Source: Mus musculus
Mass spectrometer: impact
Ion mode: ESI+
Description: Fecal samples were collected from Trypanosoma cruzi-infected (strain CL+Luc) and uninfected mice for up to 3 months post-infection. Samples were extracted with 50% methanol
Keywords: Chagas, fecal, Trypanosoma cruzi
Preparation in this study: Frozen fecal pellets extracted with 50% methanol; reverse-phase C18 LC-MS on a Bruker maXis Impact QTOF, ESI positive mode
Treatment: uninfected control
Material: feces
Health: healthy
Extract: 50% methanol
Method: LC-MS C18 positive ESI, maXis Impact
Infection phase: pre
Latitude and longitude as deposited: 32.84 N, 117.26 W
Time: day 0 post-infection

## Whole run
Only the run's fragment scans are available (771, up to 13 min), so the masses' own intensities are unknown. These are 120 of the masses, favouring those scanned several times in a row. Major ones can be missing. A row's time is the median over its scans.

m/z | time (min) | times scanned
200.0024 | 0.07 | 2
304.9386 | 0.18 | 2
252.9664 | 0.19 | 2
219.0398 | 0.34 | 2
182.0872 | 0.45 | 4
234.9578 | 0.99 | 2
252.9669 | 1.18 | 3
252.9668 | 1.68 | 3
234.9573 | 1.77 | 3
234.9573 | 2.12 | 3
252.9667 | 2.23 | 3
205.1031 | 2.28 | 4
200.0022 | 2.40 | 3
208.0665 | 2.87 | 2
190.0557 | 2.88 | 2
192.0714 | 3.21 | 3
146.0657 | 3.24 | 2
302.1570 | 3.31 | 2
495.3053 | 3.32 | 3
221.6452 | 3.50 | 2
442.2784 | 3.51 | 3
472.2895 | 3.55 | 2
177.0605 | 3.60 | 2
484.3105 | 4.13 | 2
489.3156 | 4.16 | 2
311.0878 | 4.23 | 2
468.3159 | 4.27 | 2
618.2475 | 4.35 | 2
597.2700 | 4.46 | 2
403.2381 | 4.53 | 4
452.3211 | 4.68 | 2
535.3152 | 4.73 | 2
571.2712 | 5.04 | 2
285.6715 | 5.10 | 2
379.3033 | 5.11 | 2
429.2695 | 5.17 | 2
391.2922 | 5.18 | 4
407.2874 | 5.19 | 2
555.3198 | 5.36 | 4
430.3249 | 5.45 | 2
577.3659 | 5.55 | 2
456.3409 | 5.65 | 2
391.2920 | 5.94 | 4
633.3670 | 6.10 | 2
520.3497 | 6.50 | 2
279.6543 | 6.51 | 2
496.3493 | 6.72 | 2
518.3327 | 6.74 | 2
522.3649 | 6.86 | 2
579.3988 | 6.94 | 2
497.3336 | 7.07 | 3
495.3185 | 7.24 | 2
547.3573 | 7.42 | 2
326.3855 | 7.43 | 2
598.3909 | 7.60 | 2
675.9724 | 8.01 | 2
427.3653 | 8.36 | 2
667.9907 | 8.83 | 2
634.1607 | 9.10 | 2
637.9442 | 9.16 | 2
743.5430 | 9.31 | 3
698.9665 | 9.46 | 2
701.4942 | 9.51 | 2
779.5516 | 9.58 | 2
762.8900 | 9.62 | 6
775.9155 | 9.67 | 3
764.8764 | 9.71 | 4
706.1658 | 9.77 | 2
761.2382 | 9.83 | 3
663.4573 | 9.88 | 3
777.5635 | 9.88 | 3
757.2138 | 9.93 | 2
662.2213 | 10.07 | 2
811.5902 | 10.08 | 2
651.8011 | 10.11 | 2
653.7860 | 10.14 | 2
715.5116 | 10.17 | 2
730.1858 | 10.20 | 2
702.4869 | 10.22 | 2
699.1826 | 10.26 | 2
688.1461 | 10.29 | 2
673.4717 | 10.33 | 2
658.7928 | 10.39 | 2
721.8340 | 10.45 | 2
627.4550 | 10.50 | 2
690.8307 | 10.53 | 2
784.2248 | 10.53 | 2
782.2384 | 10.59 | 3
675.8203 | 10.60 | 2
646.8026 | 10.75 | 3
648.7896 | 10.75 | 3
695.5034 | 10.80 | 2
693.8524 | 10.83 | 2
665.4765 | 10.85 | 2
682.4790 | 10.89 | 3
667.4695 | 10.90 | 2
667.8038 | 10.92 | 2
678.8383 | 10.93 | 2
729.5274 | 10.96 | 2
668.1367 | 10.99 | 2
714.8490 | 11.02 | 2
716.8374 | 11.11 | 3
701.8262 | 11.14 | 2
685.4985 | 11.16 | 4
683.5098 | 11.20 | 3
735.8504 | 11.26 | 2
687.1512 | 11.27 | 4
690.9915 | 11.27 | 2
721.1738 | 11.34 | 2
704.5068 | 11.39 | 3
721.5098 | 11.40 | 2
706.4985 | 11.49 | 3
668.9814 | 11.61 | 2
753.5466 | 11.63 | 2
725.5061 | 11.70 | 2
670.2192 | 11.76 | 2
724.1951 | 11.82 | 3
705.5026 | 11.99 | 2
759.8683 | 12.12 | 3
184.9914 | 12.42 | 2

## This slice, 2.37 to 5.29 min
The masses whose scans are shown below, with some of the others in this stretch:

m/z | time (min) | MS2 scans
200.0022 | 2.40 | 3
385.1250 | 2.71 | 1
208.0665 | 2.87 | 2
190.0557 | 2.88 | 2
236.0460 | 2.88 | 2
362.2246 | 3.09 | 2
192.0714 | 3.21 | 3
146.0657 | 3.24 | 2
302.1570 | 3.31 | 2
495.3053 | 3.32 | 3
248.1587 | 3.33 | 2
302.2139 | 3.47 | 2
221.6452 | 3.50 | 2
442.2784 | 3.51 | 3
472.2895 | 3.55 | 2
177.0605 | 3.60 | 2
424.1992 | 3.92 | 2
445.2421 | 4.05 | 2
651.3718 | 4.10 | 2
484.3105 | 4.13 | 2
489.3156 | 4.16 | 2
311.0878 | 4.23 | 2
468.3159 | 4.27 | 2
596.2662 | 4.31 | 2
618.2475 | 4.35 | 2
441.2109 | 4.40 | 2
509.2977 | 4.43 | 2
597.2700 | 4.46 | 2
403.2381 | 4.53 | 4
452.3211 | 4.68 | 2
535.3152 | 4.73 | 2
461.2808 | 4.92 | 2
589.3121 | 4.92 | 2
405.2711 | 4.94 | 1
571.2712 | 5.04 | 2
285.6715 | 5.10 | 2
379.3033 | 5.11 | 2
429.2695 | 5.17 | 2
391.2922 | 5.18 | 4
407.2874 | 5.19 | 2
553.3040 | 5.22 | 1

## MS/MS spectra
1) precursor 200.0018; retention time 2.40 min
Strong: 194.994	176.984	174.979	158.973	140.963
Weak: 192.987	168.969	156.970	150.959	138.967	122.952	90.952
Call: Reads as inorganic or metal-containing ion. Confidence 0.80.

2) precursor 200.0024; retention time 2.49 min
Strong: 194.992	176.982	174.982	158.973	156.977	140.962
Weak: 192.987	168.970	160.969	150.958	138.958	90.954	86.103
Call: Reads as inorganic or metal-containing ion. Confidence 0.80.

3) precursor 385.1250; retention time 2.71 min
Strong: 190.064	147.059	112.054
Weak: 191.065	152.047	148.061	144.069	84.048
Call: Ranked ion formulas (unconfirmed): C20H21N2O4S+, score 0.10.

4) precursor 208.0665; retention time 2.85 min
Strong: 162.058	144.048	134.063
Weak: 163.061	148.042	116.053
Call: C7H14NO4S+; most likely C7H13NO4S as [M+H]+. No structure assigned. Confidence 0.83. Likely class: Carboxylic acids and derivatives.

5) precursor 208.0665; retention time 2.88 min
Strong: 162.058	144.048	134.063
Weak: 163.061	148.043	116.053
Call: C7H14NO4S+; most likely C7H13NO4S as [M+H]+. No structure assigned. Confidence 0.83. Likely class: Carboxylic acids and derivatives.

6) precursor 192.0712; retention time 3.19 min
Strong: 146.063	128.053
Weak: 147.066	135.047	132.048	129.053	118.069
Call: Assigned ions: 146.063 C6H12NOS+, 132.048 C5H10NOS+, 128.053 C6H10NS+. Tentatively N-acetyl-dl-methionine, CSCCC(NC(C)=O)C(=O)O (C7H13NO3S, [M+H]+). Confidence 0.52. Likely class: Carboxylic acids and derivatives.
Possible structures for C7H13NO3S [M+H]+ (probability):
- N-acetyl-dl-methionine, CSCCC(NC(C)=O)C(=O)O 52%
- CC(=O)CNC(CCS)C(=O)O 5%
- something else 43%

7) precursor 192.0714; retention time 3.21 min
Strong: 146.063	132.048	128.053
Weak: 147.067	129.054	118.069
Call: C7H14NO3S+; most likely C7H13NO3S as [M+H]+. No structure assigned. Confidence 0.89. Likely class: Carboxylic acids and derivatives. This scan alone may not settle the call.
Possible structures for C7H13NO3S [M+H]+ (probability):
- N-acetyl-dl-methionine, CSCCC(NC(C)=O)C(=O)O 42%
- CC(=O)CNC(CCS)C(=O)O 4%
- something else 54%

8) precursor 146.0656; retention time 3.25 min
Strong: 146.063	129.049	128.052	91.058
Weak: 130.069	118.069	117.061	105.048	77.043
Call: Tentative composition C6H12NOS+. The call may need more than this one scan. Confidence 0.59.

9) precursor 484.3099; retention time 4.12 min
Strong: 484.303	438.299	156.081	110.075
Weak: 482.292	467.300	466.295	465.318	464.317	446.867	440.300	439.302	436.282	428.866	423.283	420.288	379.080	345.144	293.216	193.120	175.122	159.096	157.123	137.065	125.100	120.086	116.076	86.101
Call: Ranked ion formulas (unconfirmed): C22H47NO8P+, score 0.12.

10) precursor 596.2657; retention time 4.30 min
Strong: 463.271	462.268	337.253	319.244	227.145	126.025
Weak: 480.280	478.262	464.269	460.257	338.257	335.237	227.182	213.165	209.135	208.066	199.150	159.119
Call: Peaks explained: 337.253 C24H33O+, 319.244 C24H31+, 227.145 C16H19O+, 213.165 C16H21+, 208.066 C7H14NO4S+, 199.150 C15H19+. Tentatively 3-Sulfocholyltaurine, CC(CCC(=O)NCCS(=O)(=O)O)C1CCC2C3C(O)CC4CC(OS(=O)(=O)O)CCC4(C)C3CC(O)C12C or a related isomer (C26H45NO10S2, [M+H]+). Confidence 0.52. Likely class: Steroids and steroid derivatives.
Possible structures for C26H45NO10S2 [M+H]+ (probability):
- 3-Sulfocholyltaurine, CC(CCC(=O)NCCS(=O)(=O)O)C1CCC2C3C(O)CC4CC(OS(=O)(=O)O)CCC4(C)C3CC(O)C12C 40%
- CC(CCC(=O)NCCS(=O)(=O)O)C1CCC2C3C(OS(=O)(=O)O)CC4CC(O)CCC4(C)C3CC(O)C12C 13%
- CC(CCC(=O)NCCS(=O)(=O)O)C1CCC2C3C(OS(=O)(=O)O)C(O)C4CC(O)CCC4(C)C3CCC12C 6%
- something else 41%

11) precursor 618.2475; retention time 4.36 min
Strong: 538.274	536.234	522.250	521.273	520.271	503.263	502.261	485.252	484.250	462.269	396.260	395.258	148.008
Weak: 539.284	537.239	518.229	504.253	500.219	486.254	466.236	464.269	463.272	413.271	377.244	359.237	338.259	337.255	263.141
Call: Appears at about the same time as scan 10, and together they fit one molecule, C26H45NO10S2, as [M+H]+ there and [M+Na]+ here. From this scan alone: Tentative composition C26H46NNaO10PS+. Confidence 0.58.
Possible structures for C26H46NO10PS [M+Na]+ (probability):
- CC(CCC(=O)NCCS(=O)(=O)O)C1CCC2C3C(O)CC4CC(OP(=O)(O)O)CCC4(C)C3CC(O)C12C 15%
- something else 85%

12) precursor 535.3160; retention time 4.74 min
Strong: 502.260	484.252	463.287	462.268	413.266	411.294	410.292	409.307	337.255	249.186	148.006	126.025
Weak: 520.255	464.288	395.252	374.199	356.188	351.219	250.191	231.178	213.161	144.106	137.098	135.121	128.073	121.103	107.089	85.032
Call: Not annotated.

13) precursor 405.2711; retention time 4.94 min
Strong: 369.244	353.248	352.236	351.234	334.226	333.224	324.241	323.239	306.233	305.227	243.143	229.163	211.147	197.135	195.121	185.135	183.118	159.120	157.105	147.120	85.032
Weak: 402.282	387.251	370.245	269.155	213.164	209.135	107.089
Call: Unknown.

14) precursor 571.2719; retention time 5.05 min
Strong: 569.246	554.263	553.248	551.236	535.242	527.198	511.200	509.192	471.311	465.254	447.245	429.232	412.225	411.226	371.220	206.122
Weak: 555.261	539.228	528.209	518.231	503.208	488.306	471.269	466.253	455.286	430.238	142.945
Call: Tentative composition C27H48KO8S+. This ion alone may not settle the call.

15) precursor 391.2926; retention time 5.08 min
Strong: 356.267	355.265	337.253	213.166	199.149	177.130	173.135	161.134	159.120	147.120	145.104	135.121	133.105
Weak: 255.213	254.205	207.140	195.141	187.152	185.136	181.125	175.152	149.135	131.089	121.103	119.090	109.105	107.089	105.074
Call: Not annotated.

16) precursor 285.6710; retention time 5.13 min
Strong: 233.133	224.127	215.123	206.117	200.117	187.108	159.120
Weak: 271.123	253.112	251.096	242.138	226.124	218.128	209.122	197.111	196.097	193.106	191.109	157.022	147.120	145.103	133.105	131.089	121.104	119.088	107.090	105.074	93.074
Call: No confident match or formula.

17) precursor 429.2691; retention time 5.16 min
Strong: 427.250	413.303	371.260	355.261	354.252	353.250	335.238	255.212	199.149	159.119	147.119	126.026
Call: Tentative composition C26H37O5+. This scan alone may not settle the call.

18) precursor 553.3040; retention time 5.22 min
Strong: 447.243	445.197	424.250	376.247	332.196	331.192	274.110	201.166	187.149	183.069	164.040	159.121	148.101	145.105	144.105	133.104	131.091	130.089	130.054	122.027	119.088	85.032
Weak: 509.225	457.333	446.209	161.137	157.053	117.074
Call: No confident match or formula.

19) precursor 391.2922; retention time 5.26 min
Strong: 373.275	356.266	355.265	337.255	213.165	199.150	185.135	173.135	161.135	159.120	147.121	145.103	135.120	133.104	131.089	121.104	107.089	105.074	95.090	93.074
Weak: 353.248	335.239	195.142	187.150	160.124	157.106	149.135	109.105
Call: Unknown.

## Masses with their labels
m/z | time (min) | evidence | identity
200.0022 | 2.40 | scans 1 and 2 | probably an inorganic or metal-containing ion
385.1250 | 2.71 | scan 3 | no label
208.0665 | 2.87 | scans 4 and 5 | probably C7H13NO4S [M+H]+
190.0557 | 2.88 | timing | probably [M+H-H2O]+ of the molecule that gives 208.0665 (C7H13NO4S)
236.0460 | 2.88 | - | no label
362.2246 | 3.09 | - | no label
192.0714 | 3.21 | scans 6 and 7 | tentatively N-acetyl-dl-methionine, C7H13NO3S [M+H]+
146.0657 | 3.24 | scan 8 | tentatively C6H12NOS+
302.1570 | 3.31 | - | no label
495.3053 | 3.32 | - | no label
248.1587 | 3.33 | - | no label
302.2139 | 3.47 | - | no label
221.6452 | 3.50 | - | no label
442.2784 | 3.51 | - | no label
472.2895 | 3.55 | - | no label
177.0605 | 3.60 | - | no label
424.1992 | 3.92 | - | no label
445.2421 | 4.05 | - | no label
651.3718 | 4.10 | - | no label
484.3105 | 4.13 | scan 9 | no label
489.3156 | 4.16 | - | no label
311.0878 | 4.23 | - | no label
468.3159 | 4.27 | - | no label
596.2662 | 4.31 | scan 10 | tentatively 3-Sulfocholyltaurine or an isomer, C26H45NO10S2 [M+H]+
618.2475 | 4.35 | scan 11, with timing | tentatively C26H46NNaO10PS+, though it may just be [M+Na]+ of the molecule that gives 596.2662 (tentatively 3-Sulfocholyltaurine or an isomer)
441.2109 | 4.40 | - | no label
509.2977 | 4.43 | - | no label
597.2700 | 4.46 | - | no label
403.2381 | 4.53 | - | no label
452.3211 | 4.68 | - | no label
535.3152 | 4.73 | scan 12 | no label
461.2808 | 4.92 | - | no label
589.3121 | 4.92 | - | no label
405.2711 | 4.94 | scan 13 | no label
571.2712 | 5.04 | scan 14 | tentatively C27H48KO8S+
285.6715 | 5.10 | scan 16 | no label
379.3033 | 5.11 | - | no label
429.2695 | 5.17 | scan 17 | tentatively C26H37O5+
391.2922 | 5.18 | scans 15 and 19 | no label
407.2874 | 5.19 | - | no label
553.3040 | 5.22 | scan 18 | no label

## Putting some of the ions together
- At 2.87 min, 2 masses probably come from one molecule, C7H13NO4S: 208.0665 [M+H]+ and 190.0557 [M+H-H2O]+.